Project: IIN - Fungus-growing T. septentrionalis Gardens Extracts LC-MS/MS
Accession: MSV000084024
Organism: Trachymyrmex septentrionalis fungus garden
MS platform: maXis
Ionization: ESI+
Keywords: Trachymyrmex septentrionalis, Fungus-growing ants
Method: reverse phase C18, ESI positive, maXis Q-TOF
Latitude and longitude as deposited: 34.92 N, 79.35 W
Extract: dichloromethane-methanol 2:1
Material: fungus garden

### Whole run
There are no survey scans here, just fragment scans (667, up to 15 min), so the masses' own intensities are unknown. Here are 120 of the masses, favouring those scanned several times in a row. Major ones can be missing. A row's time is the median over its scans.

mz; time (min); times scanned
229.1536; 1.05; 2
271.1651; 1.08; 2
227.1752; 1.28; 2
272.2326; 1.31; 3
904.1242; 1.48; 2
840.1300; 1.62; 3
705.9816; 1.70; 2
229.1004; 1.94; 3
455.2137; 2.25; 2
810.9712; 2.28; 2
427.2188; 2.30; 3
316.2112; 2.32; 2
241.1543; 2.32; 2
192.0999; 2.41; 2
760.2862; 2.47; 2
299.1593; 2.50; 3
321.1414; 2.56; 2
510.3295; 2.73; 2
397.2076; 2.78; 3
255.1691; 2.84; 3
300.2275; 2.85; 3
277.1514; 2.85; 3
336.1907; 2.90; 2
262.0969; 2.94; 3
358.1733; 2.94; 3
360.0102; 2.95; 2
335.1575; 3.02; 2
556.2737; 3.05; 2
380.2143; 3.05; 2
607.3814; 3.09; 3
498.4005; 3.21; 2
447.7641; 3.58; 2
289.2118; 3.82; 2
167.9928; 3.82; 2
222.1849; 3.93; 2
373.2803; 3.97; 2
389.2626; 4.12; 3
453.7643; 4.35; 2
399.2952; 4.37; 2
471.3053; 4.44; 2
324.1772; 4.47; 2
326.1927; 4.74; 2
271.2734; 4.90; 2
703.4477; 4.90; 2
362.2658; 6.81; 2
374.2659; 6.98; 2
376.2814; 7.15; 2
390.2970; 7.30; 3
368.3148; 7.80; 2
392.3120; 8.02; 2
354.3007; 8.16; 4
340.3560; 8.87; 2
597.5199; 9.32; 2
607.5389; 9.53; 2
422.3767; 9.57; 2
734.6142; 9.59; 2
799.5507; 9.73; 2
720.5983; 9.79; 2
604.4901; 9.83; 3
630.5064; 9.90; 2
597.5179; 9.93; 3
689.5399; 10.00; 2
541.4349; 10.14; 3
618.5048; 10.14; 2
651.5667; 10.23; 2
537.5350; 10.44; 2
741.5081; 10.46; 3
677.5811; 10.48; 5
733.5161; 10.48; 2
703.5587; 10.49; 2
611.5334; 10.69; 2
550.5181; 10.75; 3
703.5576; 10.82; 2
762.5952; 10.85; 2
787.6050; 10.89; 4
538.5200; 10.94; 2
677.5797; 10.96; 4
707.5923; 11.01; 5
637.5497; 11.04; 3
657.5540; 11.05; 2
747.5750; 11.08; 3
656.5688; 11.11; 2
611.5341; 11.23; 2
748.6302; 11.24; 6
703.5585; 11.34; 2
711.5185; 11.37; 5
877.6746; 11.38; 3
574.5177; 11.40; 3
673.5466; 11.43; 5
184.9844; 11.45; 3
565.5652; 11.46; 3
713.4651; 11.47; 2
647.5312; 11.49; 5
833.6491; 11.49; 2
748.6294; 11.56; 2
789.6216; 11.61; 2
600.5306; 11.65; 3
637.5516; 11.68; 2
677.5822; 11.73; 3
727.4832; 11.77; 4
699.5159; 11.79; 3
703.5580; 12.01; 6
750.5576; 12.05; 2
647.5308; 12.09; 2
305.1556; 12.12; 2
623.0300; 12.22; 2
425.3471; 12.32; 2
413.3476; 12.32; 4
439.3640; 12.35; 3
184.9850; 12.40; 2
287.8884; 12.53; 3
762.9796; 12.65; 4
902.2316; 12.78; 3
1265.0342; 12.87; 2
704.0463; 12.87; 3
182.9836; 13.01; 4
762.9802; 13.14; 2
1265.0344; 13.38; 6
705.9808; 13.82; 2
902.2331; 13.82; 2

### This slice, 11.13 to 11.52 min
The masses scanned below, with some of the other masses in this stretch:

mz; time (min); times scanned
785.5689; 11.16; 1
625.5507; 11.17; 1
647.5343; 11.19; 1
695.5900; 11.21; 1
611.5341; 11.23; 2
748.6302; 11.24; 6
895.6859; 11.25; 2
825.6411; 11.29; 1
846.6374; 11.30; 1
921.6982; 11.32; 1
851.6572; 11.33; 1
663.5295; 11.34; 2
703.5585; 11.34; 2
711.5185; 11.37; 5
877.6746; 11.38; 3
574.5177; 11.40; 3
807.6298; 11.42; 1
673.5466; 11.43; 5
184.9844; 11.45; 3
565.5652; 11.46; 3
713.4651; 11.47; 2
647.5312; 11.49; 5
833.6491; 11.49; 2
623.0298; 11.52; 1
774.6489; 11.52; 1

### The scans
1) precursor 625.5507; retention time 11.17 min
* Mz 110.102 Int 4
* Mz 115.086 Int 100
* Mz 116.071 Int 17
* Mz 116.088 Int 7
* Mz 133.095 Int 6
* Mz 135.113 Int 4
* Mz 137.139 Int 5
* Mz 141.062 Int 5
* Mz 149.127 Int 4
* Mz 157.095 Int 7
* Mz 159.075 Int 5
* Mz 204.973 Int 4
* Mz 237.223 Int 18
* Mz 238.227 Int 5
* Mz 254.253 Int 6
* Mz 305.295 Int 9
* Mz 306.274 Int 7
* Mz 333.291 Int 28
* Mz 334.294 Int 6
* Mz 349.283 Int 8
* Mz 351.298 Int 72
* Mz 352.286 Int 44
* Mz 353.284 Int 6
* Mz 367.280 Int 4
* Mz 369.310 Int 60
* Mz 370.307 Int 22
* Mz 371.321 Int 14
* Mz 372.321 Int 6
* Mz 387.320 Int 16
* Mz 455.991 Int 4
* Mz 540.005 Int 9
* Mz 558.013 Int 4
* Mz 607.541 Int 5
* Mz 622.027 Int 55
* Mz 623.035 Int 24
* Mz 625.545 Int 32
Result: Tentatively CCCCCCCCCCCCCCCC(=O)OC(CCCCCCCCCCCCC)CC(=O)NC(CCCN)C(=O)O or a related isomer (C37H72N2O5, [M+H]+). (p = 0.52).
Candidates for C37H72N2O5 [M+H]+, with the chance of each:
  21% CCCCCCCCCCCCCCCC(=O)OC(CCCCCCCCCCCCC)CC(=O)NC(CCCN)C(=O)O
  11% CCCCCCCCCCCCCCCC(=O)OC(CCCCCCCC)CCCCCCC(=O)NC(CCCN)C(=O)O
  68% other
Annotated peaks:
  115.086 C5H11N2O+
  116.071 C5H10NO2+
  135.113 C5H15N2O2+
  159.075 C6H11N2O3+
  237.223 C16H29O+
  305.295 C20H37N2+
  333.291 C21H37N2O+
  351.298 C21H39N2O2+
  352.286 C21H38NO3+
  369.310 C21H41N2O3+
  387.320 C21H43N2O4+
  607.541 C37H71N2O4+
  625.545 C37H73N2O5+ (precursor)

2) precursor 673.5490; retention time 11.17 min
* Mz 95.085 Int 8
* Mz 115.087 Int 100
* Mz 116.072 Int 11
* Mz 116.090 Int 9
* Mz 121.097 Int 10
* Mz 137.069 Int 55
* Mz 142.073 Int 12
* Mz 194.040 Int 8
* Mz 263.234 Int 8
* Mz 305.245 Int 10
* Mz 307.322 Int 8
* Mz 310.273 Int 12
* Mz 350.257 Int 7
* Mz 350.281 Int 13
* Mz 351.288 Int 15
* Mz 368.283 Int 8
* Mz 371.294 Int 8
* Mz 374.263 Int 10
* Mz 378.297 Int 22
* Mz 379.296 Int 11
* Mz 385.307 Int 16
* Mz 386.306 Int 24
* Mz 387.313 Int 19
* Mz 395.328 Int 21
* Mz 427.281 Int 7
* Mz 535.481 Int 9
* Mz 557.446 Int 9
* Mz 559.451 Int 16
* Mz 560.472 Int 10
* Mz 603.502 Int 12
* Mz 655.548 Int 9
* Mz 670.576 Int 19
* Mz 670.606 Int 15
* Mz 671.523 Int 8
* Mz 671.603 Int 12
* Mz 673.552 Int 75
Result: Low-mass fragments fit 115.087 C5H11N2O+, 95.085 C7H11+.

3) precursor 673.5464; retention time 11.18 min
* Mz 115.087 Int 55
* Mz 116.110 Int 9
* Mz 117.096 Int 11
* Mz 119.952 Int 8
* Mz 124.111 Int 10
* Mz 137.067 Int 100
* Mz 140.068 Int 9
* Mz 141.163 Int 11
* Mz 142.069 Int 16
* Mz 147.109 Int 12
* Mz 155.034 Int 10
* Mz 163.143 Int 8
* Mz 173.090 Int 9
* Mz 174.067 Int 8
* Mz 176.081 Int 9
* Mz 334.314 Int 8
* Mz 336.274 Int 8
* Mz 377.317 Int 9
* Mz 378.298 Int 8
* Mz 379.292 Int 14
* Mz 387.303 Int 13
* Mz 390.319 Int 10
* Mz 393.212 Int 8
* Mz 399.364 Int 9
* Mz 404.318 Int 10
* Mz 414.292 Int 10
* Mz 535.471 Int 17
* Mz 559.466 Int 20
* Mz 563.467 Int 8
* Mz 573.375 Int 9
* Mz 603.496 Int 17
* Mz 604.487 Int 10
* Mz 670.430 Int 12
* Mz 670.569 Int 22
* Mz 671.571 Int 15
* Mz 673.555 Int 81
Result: Low-mass fragments fit 163.143 C7H19N2O2+, 141.163 C10H21+, 115.087 C5H11N2O+.

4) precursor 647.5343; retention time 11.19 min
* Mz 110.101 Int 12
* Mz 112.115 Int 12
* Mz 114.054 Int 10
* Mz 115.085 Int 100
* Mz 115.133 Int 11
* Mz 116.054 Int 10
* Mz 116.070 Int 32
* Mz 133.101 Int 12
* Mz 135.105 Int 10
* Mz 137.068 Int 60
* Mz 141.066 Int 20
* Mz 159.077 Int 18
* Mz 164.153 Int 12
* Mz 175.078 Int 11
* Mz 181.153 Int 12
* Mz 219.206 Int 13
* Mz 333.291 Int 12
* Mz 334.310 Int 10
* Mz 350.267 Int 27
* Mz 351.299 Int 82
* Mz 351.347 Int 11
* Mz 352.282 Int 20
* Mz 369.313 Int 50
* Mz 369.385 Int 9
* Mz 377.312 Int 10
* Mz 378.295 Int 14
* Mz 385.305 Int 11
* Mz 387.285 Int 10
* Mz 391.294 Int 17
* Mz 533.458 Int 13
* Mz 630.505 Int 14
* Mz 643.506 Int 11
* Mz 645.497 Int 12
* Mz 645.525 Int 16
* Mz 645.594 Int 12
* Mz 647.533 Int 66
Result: Elutes with scan 1, and together they fit one molecule, C37H72N2O5, as [M+H]+ there and [M+Na]+ here. Tentatively CCCCCCCCCCCCCCCC(=O)OC(CCCCCCCCCCCCC)CC(=O)NC(CCCN)C(=O)O or a related isomer (C37H72N2O5, [M+Na]+). (p = 0.52). Likely class: Carboxylic acids and derivatives. This ion alone may not settle the call.
Annotated peaks:
  115.085 C5H11N2O+
  116.070 C5H10NO2+
  133.101 C10H13+
  137.068 C5H10N2NaO+
  333.291 C21H37N2O+
  369.385 C23H49N2O+
  377.312 C21H42N2NaO2+
  378.295 C21H41NNaO3+
  391.294 C21H40N2NaO3+
  630.505 C37H69NNaO5+
  647.533 C37H72N2NaO5+ (precursor)

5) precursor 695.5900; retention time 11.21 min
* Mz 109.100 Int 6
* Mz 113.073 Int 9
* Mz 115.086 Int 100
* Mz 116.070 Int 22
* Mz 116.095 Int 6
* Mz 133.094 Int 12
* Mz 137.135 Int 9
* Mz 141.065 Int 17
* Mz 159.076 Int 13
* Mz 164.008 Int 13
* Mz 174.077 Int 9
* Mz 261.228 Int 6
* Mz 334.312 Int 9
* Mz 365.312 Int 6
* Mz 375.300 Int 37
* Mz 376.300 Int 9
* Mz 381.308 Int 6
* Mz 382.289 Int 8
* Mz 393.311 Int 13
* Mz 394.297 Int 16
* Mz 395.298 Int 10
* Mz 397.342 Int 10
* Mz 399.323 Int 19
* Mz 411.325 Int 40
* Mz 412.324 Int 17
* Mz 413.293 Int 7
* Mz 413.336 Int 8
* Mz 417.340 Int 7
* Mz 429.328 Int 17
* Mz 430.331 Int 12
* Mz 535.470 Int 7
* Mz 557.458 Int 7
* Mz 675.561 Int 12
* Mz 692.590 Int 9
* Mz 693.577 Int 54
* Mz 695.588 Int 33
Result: Low-mass fragments fit 116.070 C5H10NO2+, 115.086 C5H11N2O+.

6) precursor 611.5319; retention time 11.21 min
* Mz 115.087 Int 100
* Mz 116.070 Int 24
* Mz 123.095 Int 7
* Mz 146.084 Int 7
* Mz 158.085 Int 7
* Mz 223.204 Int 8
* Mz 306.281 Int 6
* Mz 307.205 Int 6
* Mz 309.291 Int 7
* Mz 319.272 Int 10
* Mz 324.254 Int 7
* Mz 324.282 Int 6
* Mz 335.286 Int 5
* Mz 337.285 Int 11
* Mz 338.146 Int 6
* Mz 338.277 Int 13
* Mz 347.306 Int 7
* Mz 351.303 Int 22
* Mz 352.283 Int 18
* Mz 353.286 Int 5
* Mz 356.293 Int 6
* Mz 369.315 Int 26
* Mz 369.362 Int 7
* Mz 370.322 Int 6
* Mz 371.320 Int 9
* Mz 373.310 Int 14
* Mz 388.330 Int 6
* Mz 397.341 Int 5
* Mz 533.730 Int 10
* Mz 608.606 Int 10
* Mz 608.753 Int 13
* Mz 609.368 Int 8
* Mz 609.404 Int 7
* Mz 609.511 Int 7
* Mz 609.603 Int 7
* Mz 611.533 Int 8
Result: Best ion formula, uncertain: C36H71N2O5+. (p = 0.58).
Candidates for C36H70N2O5 [M+H]+, with the chance of each:
  14% CCCCCCCCCCCCCCCC(=O)OC(CCCCCCC)CCCCCCC(=O)NC(CCCN)C(=O)O
  5% NAOrn 15:0/16:0, CCCCCCCCCCCCCCC(=O)OC(CCCCCCCC)CCCCCCC(=O)NC(CCCN)C(=O)O
  4% 5-amino-2-(9-tridecanoyloxyoctadecanoylamino)pentanoic acid, CCCCCCCCCCCCC(=O)OC(CCCCCCCCC)CCCCCCCC(=O)NC(CCCN)C(=O)O
  3% 5-amino-2-(9-decanoyloxyhenicosanoylamino)pentanoic acid, CCCCCCCCCCCCC(CCCCCCCC(=O)NC(CCCN)C(=O)O)OC(=O)CCCCCCCCC
  74% other
Annotated peaks:
  115.087 C5H11N2O+
  116.070 C5H10NO2+
  223.204 C15H27O+
  306.281 C20H36NO+
  307.205 C22H27O+
  309.291 C19H37N2O+
  324.254 C19H34NO3+
  337.285 C20H37N2O2+
  351.303 C21H39N2O2+
  352.283 C21H38NO3+
  397.341 C23H45N2O3+
  611.533 C36H71N2O5+ (precursor)

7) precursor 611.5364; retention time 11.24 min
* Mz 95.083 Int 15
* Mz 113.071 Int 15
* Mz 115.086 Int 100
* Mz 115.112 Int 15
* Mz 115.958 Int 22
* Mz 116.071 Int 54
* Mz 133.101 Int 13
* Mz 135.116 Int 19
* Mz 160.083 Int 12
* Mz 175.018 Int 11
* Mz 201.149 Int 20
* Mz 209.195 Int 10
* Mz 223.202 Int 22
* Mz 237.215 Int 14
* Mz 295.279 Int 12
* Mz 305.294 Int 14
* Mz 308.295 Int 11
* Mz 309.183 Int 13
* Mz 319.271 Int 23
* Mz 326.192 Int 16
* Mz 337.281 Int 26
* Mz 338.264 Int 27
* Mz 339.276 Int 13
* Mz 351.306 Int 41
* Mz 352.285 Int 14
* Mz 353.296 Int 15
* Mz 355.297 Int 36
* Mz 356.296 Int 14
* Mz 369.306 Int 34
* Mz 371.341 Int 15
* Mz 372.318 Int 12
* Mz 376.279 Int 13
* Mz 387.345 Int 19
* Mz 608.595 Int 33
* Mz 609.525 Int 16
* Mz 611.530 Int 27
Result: Best ion formula, uncertain: C36H71N2O5+. (p = 0.58).
Candidates for C36H70N2O5 [M+H]+, with the chance of each:
  19% CCCCCCCCCCCCCCCC(=O)OC(CCCCCCC)CCCCCCC(=O)NC(CCCN)C(=O)O
  81% other
Annotated peaks:
  113.071 C5H9N2O+
  115.086 C5H11N2O+
  115.112 C7H15O+
  116.071 C5H10NO2+
  133.101 C10H13+
  135.116 C10H15+
  201.149 C11H21O3+
  305.294 C20H37N2+
  308.295 C20H38NO+
  352.285 C21H38NO3+
  355.297 C20H39N2O3+
  387.345 C23H47O4+
  611.530 C36H71N2O5+ (precursor)

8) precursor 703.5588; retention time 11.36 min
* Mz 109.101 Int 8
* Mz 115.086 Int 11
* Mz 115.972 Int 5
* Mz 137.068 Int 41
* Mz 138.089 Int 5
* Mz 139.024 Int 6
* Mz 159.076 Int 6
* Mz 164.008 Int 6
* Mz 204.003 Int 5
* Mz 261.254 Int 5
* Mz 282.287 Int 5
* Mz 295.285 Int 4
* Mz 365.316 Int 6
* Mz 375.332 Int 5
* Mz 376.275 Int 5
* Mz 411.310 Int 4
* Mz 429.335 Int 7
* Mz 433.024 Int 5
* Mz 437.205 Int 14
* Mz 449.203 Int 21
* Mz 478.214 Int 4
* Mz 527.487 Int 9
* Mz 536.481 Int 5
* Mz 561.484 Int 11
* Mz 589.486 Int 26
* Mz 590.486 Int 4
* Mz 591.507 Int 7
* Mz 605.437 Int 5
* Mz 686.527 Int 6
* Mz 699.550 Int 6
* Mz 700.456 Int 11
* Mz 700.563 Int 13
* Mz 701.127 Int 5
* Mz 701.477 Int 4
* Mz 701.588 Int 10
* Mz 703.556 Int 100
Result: Best ion formula, uncertain: C40H76N2NaO6+. This ion alone may not settle the call. (p = 0.67).
Annotated peaks:
  109.101 C8H13+
  115.086 C5H11N2O+
  137.068 C5H10N2NaO+
  138.089 C6H13NNaO+
  139.024 C3H7O6+
  159.076 C6H11N2O3+
  375.332 C22H44N2NaO+
  527.487 C33H64N2NaO+
  589.486 C37H65O5+
  686.527 C40H73NNaO6+
  703.556 C40H76N2NaO6+ (precursor)

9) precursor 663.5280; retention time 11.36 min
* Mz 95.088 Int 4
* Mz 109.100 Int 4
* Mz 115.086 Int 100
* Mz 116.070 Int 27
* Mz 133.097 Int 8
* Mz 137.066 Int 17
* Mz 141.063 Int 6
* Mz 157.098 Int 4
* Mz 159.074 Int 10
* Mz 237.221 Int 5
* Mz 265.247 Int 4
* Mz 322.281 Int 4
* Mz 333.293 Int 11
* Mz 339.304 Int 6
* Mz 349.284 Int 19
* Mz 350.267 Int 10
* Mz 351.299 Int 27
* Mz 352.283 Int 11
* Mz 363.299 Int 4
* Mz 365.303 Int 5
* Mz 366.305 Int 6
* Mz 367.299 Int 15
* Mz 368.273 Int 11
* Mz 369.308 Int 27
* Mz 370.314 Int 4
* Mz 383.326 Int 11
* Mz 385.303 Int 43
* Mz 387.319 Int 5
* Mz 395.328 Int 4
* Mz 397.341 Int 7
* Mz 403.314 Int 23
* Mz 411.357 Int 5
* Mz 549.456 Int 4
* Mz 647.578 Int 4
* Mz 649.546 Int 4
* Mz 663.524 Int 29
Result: Low-mass fragments fit 133.097 C5H13N2O2+, 116.070 C5H10NO2+, 115.086 C5H11N2O+.

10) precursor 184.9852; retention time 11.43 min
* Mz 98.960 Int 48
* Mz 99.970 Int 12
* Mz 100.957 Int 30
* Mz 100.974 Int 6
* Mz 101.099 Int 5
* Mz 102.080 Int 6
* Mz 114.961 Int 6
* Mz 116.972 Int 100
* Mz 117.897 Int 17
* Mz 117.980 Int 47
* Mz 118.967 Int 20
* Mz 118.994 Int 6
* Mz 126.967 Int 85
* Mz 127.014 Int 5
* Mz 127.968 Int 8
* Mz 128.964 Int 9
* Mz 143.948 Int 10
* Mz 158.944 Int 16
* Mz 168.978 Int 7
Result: Reads as inorganic or metal-containing ion. (p = 0.80)

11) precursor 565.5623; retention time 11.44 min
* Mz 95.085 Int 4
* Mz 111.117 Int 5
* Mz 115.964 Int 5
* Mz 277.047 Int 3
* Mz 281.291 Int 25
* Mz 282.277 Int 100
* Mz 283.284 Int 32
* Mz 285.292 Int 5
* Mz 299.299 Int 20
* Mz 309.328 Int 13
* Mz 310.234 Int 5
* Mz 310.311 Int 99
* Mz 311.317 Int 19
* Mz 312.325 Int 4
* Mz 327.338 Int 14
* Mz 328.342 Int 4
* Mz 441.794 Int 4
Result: Likely N-[2-(hexadecanoylamino)ethyl]octadecanamide, CCCCCCCCCCCCCCCCCC(=O)NCCNC(=O)CCCCCCCCCCCCCCC or a close isomer (C36H72N2O2, [M+H]+). (p = 0.72).
Annotated peaks:
  111.117 C8H15+
  282.277 C18H36NO+
  285.292 C17H37N2O+
  309.328 C20H41N2+
  310.311 C20H40NO+
  327.338 C20H43N2O+

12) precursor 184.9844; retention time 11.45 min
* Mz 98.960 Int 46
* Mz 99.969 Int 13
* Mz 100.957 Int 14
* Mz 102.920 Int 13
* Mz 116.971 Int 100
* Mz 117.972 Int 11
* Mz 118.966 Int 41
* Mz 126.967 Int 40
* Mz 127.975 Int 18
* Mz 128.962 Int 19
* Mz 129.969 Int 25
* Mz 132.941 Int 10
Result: Reads as inorganic or metal-containing ion. (p = 0.80)

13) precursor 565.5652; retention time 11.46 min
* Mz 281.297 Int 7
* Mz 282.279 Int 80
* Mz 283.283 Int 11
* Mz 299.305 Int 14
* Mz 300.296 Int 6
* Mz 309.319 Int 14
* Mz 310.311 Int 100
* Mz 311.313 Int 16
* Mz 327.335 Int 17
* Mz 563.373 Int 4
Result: Likely N-[2-(hexadecanoylamino)ethyl]octadecanamide, CCCCCCCCCCCCCCCCCC(=O)NCCNC(=O)CCCCCCCCCCCCCCC or a close isomer (C36H72N2O2, [M+H]+). (p = 0.72).
Annotated peaks:
  282.279 C18H36NO+
  299.305 C18H39N2O+
  310.311 C20H40NO+
  327.335 C20H43N2O+

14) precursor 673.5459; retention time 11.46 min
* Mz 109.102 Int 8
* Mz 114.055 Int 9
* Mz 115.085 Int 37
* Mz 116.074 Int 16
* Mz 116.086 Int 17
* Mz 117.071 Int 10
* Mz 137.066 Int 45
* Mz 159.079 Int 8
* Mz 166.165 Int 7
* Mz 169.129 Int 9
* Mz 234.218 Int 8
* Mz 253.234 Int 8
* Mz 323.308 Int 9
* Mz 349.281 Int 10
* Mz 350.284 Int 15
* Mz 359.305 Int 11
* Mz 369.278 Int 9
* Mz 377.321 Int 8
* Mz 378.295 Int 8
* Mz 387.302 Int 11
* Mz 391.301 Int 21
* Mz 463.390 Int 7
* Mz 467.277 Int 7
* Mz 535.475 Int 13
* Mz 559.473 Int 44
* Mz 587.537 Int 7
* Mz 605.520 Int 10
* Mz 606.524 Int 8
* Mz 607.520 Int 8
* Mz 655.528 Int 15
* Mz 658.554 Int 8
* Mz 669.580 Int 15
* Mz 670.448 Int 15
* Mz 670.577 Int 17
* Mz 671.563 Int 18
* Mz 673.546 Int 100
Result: Low-mass fragments fit 115.085 C5H11N2O+, 114.055 C5H8NO2+, 109.102 C8H13+.

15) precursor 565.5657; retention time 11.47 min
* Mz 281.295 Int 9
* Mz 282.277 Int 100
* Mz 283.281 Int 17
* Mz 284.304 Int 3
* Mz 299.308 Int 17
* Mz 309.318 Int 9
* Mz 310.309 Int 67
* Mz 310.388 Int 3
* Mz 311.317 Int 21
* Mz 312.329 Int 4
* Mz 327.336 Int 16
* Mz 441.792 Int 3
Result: Likely N-[2-(hexadecanoylamino)ethyl]octadecanamide, CCCCCCCCCCCCCCCCCC(=O)NCCNC(=O)CCCCCCCCCCCCCCC or a close isomer (C36H72N2O2, [M+H]+). (p = 0.71).
Annotated peaks:
  281.295 C18H37N2+
  282.277 C18H36NO+
  310.309 C20H40NO+
  327.336 C20H43N2O+

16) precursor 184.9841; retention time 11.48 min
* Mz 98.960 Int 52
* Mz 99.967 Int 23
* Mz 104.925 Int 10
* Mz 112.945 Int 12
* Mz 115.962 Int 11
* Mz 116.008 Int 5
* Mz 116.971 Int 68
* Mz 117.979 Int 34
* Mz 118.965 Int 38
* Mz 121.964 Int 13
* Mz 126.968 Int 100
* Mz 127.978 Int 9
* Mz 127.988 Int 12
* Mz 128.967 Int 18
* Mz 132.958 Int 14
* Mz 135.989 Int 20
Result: Reads as inorganic or metal-containing ion. (p = 0.80)

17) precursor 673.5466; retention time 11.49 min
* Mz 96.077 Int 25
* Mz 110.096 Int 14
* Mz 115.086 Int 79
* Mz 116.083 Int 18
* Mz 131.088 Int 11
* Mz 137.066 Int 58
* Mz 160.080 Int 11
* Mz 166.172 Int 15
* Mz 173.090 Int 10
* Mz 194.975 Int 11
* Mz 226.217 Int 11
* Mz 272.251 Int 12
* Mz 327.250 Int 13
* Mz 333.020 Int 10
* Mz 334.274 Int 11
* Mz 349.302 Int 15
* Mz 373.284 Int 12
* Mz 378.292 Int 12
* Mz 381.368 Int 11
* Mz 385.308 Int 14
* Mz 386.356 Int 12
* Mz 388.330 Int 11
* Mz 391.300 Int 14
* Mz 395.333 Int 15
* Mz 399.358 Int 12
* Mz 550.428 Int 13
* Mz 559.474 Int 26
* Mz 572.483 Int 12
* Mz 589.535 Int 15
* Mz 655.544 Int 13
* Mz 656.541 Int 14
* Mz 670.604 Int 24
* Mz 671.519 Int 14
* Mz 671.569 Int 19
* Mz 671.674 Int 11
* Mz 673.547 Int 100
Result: Low-mass fragments fit 115.086 C5H11N2O+, 110.096 C7H12N+.

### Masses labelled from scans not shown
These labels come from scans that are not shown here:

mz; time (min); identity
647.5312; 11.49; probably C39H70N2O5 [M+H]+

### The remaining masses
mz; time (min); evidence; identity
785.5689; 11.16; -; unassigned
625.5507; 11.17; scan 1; tentatively CCCCCCCCCCCCCCCC(=O)OC(CCCCCCCCCCCCC)CC(=O)NC(CCCN)C(=O)O or an isomer, C37H72N2O5 [M+H]+
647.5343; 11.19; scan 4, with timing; probably [M+Na]+ of the molecule that gives 625.5507 (C37H72N2O5)
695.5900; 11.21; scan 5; unassigned
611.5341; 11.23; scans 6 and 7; tentatively C36H71N2O5+
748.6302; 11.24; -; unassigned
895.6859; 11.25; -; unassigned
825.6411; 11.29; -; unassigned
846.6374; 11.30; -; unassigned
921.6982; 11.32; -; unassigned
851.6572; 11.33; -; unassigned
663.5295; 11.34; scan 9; unassigned
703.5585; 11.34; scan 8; tentatively C40H76N2NaO6+
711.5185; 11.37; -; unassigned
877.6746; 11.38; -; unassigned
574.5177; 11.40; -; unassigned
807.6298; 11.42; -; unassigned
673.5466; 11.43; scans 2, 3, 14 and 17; unassigned
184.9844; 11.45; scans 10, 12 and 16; probably an inorganic or metal-containing ion
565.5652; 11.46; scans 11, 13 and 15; likely N-[2-(hexadecanoylamino)ethyl]octadecanamide or an isomer, C36H72N2O2 [M+H]+, usually a lab contaminant
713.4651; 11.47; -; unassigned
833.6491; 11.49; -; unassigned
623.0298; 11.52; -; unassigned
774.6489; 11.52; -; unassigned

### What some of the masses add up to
- At 11.17 min, 2 masses probably come from one molecule, tentatively CCCCCCCCCCCCCCCC(=O)OC(CCCCCCCCCCCCC)CC(=O)NC(CCCN)C(=O)O or an isomer (C37H72N2O5): 625.5507 [M+H]+ and 647.5343 [M+Na]+.